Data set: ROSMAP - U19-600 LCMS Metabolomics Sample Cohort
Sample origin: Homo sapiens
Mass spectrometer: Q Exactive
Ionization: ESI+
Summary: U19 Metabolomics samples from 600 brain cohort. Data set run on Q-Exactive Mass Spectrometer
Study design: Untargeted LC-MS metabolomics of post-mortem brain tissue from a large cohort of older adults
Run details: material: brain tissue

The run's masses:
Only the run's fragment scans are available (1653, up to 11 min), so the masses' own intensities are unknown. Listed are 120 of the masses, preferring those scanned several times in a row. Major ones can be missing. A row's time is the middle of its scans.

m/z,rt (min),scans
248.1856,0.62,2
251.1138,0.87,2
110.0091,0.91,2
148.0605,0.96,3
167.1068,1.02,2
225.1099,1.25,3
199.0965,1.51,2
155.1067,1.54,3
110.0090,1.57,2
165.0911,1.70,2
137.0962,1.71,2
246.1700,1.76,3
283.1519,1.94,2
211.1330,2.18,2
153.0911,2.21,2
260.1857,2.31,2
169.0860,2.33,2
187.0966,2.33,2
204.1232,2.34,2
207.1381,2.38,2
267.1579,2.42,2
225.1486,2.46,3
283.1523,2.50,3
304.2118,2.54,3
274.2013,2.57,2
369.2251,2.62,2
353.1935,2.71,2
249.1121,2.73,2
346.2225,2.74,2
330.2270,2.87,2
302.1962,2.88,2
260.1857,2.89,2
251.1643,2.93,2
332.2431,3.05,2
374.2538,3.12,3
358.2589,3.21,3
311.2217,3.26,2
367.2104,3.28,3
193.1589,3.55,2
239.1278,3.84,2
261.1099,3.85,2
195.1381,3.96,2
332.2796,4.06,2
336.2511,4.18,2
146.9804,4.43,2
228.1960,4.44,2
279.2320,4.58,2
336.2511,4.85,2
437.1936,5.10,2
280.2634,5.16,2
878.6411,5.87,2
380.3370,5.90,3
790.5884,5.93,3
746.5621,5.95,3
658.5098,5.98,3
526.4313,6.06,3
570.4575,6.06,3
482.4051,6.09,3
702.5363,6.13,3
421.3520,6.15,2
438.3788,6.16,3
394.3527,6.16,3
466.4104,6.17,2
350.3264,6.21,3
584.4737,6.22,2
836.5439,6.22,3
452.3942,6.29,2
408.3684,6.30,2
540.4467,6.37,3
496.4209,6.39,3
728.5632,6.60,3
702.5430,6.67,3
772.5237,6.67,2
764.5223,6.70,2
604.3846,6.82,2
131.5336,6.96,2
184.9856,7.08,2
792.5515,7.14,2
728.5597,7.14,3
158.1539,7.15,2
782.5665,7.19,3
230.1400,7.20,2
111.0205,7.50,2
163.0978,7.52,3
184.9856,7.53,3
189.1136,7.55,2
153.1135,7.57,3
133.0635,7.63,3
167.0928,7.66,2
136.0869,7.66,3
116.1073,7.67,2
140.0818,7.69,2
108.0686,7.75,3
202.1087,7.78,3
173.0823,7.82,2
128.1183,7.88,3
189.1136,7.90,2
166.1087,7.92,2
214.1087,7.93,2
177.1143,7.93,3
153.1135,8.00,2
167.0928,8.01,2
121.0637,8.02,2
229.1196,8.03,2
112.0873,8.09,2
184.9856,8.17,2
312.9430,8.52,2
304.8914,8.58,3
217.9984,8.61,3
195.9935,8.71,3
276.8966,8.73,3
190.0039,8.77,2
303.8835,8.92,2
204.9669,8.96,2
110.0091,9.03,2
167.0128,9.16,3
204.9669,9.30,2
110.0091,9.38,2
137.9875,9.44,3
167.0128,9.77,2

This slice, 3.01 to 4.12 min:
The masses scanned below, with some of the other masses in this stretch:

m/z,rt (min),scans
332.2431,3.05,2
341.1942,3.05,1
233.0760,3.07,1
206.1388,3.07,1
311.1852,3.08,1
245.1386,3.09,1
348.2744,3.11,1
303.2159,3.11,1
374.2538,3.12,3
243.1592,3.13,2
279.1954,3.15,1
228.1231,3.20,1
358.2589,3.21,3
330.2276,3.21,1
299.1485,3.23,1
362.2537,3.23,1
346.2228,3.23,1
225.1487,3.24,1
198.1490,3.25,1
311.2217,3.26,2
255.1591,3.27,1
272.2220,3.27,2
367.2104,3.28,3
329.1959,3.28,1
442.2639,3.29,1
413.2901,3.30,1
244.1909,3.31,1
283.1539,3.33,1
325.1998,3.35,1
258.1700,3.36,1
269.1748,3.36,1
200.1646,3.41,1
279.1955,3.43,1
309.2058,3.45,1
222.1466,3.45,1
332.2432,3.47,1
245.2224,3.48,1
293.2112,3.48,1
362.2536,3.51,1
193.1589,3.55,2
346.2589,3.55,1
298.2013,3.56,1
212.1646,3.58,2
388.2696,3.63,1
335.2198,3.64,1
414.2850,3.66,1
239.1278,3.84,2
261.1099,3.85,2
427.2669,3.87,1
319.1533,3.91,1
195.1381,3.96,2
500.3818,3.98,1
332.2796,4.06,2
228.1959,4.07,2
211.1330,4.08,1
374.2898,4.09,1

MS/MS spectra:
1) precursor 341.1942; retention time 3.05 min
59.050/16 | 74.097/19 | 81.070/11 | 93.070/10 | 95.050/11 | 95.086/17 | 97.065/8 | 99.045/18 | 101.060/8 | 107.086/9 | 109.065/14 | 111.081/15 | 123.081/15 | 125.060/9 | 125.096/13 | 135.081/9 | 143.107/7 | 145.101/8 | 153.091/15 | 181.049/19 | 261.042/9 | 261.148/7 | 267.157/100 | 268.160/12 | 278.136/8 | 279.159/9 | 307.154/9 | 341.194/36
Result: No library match. Formula: undetermined. Fragments with one fitting formula: 123.081 C8H11O+, 111.081 C7H11O+, 99.045 C5H7O2+, 95.086 C7H11+, 74.097 C4H12N+.

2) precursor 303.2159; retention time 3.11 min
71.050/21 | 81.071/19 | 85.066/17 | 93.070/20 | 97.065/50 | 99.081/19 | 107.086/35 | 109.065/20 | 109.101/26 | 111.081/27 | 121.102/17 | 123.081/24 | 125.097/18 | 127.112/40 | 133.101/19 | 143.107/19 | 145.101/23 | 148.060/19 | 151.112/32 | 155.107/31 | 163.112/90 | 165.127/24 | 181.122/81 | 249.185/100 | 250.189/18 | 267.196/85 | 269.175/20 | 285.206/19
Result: Fragments: 267.196 C16H27O3+, 249.185 C16H25O2+, 163.112 C11H15O+, 127.112 C8H15O+, 107.086 C8H11+, 97.065 C6H9O+. Likely formula C16H30O5 ([M+H]+, ion C16H31O5+). Estimated probability 0.94.

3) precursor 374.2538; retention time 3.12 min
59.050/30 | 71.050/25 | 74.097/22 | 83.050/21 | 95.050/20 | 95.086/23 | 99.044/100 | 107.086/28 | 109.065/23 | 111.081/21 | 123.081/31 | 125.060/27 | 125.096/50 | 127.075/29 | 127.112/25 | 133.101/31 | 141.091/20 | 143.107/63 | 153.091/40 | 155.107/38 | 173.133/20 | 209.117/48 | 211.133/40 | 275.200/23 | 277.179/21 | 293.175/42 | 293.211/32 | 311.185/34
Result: Ion formula C19H36NO6+; adduct and structure open. Estimated probability 0.93.

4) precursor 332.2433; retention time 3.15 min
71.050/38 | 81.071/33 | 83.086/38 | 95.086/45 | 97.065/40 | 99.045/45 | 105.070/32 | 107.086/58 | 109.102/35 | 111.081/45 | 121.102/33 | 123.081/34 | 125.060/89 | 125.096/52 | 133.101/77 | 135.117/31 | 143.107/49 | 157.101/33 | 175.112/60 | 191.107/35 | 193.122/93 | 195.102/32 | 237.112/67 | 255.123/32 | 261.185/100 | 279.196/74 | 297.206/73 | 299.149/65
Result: Assigned product ions: 261.185 C17H25O2+, 125.060 C7H9O2+. Ion formula C17H34NO5+; adduct and structure open. Estimated probability 0.98.

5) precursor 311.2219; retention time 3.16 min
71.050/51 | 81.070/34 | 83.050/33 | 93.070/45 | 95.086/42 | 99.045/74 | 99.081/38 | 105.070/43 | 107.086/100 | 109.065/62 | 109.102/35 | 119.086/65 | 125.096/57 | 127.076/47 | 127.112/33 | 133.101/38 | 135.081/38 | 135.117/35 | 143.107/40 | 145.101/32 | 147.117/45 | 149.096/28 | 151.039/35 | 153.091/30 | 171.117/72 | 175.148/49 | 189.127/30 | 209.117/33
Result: Peaks explained: 171.117 C13H15+, 119.086 C9H11+, 107.086 C8H11+, 99.045 C5H7O2+. Ion formula C18H31O4+; adduct and structure open. Estimated probability 0.96.

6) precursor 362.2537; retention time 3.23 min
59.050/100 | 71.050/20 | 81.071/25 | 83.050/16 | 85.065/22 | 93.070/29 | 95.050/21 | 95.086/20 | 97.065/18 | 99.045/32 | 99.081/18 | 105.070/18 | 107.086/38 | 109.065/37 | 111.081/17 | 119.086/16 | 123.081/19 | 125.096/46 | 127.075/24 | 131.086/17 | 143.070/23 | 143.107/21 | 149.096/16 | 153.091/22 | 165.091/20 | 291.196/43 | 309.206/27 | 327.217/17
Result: Fragment formulas: 125.096 C8H13O+, 59.050 C3H7O+. Likely formula C18H32O6 ([M+NH4]+, ion C18H36NO6+). Estimated probability 0.98.
Ranked candidates for C18H32O6 [M+NH4]+:
- 0.06 delta14-10-PhytoF, CCC(O)C=CC1OC(C(O)CCCCCCCC(=O)O)CC1O
- 0.05 delta14-9-PhytoF, CCC(O)C=CC(O)C1CC(O)C(CCCCCCCC(=O)O)O1
- 0.04 FA 18:2+4O, CCC(O)C1CC(O)C(C=CC(O)CCCCCCCC(=O)O)O1
- 0.85 none of these

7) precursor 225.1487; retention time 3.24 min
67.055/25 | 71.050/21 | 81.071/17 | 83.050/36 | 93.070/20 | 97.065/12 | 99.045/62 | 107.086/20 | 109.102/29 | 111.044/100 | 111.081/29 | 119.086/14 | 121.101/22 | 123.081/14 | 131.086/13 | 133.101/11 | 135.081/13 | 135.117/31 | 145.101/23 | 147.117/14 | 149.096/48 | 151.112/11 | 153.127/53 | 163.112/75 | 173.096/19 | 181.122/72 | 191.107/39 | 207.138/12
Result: Peaks explained: 181.122 C11H17O2+, 163.112 C11H15O+, 111.044 C6H7O2+. Ion formula C13H21O3+; adduct and structure open. Estimated probability 0.99.

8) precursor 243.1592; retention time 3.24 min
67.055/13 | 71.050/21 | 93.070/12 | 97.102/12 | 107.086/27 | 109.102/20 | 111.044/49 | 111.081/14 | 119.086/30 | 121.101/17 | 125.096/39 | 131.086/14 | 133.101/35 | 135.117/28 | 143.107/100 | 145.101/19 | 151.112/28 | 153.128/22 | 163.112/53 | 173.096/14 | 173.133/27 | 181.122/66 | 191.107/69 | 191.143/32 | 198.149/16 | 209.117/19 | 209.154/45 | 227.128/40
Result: Ion formula C13H23O4+; adduct and structure open. Estimated probability 0.93.

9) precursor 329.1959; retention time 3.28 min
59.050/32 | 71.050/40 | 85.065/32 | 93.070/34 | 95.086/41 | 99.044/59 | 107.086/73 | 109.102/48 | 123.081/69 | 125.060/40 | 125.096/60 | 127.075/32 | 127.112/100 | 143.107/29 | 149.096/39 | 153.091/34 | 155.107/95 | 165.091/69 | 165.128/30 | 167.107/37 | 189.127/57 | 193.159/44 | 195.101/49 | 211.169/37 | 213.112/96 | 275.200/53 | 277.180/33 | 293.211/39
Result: Fragment formulas: 213.112 C11H17O4+, 127.112 C8H15O+. Best ion formula, uncertain: C17H29O6+. Estimated probability 0.89.

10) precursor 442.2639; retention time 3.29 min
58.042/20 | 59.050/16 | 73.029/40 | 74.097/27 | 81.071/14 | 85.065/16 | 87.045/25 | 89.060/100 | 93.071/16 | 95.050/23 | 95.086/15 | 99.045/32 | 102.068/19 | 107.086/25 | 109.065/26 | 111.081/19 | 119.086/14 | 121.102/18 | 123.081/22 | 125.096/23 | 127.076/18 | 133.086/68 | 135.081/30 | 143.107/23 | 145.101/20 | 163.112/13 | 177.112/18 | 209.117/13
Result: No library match. Candidate ion formulas, none certain: C19H40NO10+, score 0.36. Fragments with one fitting formula: 135.081 C9H11O+, 133.086 C6H13O3+, 99.045 C5H7O2+, 89.060 C4H9O2+, 73.029 C3H5O2+. Commonly read as 133.086 (polyethylene glycol unit), 89.060 (polyethylene glycol unit), though other structures fit.

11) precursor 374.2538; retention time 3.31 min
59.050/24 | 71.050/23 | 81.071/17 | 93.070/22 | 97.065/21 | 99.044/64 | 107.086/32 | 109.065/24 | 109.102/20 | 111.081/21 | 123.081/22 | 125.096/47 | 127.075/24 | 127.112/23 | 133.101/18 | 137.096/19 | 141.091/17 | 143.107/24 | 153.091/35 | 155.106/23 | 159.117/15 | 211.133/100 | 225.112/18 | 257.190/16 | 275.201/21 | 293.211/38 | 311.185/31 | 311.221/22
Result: Peaks explained: 293.211 C18H29O3+, 211.133 C12H19O3+, 153.091 C9H13O2+, 125.096 C8H13O+, 107.086 C8H11+, 99.044 C5H7O2+. Likely formula C19H32O6 ([M+NH4]+, ion C19H36NO6+). Estimated probability 0.91.

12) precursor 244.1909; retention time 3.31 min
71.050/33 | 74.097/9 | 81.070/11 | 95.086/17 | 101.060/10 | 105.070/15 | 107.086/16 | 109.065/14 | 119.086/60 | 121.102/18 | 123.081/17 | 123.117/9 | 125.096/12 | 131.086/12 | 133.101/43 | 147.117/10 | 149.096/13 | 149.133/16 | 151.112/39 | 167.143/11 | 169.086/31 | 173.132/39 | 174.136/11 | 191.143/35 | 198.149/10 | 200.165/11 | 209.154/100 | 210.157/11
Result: Likely formula C13H22O3 ([M+NH4]+, ion C13H26NO3+). Estimated probability 0.95.

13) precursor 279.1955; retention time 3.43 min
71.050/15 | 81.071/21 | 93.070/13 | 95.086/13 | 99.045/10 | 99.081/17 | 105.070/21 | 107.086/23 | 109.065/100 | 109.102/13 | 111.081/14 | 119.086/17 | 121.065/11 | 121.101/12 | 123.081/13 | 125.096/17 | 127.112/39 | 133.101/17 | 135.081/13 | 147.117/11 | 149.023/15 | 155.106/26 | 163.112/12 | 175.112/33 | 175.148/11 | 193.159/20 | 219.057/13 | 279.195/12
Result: Peaks explained: 175.112 C12H15O+, 127.112 C8H15O+, 109.065 C7H9O+. Ion formula C17H27O3+; adduct and structure open. Estimated probability 0.99.

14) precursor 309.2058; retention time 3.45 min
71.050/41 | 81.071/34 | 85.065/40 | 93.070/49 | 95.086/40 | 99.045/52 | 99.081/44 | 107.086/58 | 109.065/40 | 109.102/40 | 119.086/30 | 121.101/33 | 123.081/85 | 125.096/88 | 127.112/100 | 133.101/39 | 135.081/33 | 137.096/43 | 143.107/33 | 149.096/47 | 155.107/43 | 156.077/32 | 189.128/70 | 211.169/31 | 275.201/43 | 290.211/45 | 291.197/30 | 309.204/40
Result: Best ion formula, uncertain: C18H29O4+. Estimated probability 0.81.

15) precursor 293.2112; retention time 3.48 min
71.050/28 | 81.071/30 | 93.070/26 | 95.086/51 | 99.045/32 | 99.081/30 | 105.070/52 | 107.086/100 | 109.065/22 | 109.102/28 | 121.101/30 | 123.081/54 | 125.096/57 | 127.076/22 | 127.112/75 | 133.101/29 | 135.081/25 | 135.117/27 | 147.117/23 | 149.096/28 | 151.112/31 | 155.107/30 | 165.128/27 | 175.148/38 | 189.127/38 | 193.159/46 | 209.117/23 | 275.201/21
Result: Ion formula C18H29O3+; adduct and structure open. Estimated probability 1.00.

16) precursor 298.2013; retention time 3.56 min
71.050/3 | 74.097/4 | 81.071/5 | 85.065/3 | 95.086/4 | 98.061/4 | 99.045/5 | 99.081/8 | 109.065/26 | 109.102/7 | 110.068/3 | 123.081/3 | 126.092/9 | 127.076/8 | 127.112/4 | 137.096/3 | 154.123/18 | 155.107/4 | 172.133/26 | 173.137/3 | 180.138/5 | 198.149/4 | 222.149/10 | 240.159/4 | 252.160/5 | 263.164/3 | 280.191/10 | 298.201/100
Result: Ion formula C16H28NO4+; adduct and structure open. Estimated probability 1.00.

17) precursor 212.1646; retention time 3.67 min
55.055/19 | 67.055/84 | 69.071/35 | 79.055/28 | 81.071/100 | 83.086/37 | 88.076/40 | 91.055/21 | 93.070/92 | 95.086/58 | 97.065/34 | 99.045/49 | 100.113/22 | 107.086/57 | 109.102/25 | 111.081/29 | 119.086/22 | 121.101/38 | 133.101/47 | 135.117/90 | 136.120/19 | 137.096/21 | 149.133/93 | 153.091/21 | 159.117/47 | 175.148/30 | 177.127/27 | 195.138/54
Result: Assigned ions: 149.133 C11H17+, 93.070 C7H9+, 81.071 C6H9+. Ion formula C12H22NO2+; adduct and structure open. Estimated probability 0.99.

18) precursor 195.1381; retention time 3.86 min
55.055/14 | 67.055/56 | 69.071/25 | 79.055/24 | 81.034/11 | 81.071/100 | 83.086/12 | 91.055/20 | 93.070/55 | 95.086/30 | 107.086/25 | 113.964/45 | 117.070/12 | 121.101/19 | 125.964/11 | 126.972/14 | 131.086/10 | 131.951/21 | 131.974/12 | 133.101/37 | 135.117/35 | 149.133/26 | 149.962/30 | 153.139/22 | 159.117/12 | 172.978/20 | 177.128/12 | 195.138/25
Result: Fragments: 81.071 C6H9+, 67.055 C5H7+. Ion formula C12H19O2+; adduct and structure open. Estimated probability 1.00.

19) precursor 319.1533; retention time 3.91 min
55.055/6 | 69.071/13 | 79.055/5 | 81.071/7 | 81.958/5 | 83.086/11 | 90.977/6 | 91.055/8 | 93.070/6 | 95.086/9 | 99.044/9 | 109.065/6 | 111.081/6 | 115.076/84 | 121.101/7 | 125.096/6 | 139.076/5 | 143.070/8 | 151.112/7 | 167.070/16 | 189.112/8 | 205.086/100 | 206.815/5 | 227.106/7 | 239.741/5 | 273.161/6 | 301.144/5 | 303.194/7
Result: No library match. Candidate ion formulas, none certain: C18H23O5+, score 0.86. The first would be C18H22O5 as [M+H]+. If C18H23O5+: fragment formulas: 205.086 C12H13O3+, 167.070 C9H11O3+, 115.076 C6H11O2+, 69.071 C5H9+.

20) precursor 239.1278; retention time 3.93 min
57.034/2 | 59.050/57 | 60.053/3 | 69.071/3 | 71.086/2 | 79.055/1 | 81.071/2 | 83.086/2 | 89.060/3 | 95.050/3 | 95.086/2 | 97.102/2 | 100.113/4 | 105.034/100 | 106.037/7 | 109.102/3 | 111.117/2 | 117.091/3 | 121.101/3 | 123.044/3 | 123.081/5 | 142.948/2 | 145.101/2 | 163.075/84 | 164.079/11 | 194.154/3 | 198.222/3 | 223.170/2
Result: Assigned product ions: 163.075 C10H11O2+, 123.081 C8H11O+, 105.034 C7H5O+, 59.050 C3H7O+. Likely formula C13H18O4 ([M+H]+, ion C13H19O4+). Estimated probability 0.96.
Ranked candidates for C13H18O4 [M+H]+:
- 0.14 2-[2-(2-methoxyethoxy)ethoxy]-1-phenylethanone, COCCOCCOCC(=O)c1ccccc1
- 0.09 1-(2-hydroxypropoxy)propan-2-yl benzoate, CC(O)COCC(C)OC(=O)c1ccccc1
- 0.77 none of these

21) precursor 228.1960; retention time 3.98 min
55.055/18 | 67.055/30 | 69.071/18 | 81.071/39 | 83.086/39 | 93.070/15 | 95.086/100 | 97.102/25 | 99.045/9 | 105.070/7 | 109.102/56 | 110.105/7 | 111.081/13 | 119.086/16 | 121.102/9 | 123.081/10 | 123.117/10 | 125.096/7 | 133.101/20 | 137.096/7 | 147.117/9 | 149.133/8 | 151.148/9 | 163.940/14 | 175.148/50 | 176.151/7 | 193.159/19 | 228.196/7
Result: Peaks explained: 109.102 C8H13+, 95.086 C7H11+. Ion formula C13H26NO2+; adduct and structure open. Estimated probability 1.00.

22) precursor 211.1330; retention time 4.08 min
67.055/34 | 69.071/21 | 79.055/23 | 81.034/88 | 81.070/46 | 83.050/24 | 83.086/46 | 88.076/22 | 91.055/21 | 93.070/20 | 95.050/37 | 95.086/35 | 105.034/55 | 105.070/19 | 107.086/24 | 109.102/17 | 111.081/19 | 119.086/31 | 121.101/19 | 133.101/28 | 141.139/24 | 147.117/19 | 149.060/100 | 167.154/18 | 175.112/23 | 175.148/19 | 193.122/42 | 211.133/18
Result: Ion formula C12H19O3+; adduct and structure open. Estimated probability 1.00.

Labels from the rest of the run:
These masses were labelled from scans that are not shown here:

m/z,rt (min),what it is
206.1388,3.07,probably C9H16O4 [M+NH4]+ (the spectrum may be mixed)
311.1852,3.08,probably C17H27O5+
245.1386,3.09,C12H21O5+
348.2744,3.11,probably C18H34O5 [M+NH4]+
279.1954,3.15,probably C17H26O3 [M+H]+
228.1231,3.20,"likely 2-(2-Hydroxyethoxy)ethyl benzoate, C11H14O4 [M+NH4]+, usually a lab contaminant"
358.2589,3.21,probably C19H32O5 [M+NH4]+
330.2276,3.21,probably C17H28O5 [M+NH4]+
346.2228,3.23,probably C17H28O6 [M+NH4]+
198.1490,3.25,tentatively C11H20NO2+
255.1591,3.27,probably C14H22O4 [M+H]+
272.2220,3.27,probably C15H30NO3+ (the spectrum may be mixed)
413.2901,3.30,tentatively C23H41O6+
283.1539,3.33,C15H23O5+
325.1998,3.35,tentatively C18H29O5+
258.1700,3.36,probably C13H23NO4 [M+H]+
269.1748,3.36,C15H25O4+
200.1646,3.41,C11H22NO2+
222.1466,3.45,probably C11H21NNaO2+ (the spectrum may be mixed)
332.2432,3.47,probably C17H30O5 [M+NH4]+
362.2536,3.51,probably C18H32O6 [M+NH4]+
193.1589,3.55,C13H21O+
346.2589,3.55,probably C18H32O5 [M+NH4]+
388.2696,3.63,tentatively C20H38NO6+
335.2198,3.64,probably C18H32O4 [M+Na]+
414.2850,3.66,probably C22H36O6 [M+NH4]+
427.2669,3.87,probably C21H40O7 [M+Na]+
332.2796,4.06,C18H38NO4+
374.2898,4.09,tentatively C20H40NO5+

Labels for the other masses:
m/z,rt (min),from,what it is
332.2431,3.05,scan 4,C17H34NO5+
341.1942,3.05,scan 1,not assigned
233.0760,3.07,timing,probably [M+2Na-H]+ of the molecule that gives 206.1388 (C9H16O4)
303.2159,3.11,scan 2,probably C16H30O5 [M+H]+
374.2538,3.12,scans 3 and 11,probably C19H32O6 [M+NH4]+
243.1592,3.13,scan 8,C13H23O4+
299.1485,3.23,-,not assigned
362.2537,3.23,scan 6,probably C18H32O6 [M+NH4]+
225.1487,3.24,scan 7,C13H21O3+
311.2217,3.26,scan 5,C18H31O4+
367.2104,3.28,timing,probably [M+Na]+ of the molecule that gives 362.2537 (C18H32O6)
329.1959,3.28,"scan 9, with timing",probably [M+H]+ of the molecule that gives 346.2228 (C17H28O6)
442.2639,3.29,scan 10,not assigned
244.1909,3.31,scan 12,probably C13H22O3 [M+NH4]+
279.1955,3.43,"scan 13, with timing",probably [M+H-2H2O]+ of the molecule that gives 332.2432 (C17H30O5)
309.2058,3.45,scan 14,tentatively C18H29O4+
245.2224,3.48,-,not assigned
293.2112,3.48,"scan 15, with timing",probably [M+H-2H2O]+ of the molecule that gives 346.2589 (C18H32O5)
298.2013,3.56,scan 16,C16H28NO4+
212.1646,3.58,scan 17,C12H22NO2+
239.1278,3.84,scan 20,probably C13H18O4 [M+H]+
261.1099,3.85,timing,probably [M+Na]+ of the molecule that gives 239.1278 (C13H18O4)
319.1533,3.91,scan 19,not assigned
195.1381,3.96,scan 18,C12H19O2+
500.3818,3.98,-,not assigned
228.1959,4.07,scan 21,C13H26NO2+
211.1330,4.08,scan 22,C12H19O3+

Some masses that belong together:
- At 3.07 min, 2 masses probably come from one molecule, C9H16O4: 206.1388 [M+NH4]+ and 233.0760 [M+2Na-H]+.
- At 3.23 min, 2 masses probably come from one molecule, C18H32O6: 362.2537 [M+NH4]+ and 367.2104 [M+Na]+.
- At 3.23 min, 2 masses probably come from one molecule, C17H28O6: 346.2228 [M+NH4]+ and 329.1959 [M+H]+.
- At 3.47 min, 2 masses probably come from one molecule, C17H30O5: 332.2432 [M+NH4]+ and 279.1955 [M+H-2H2O]+.
- At 3.55 min, 2 masses probably come from one molecule, C18H32O5: 346.2589 [M+NH4]+ and 293.2112 [M+H-2H2O]+.
- At 3.84 min, 2 masses probably come from one molecule, C13H18O4: 239.1278 [M+H]+ and 261.1099 [M+Na]+.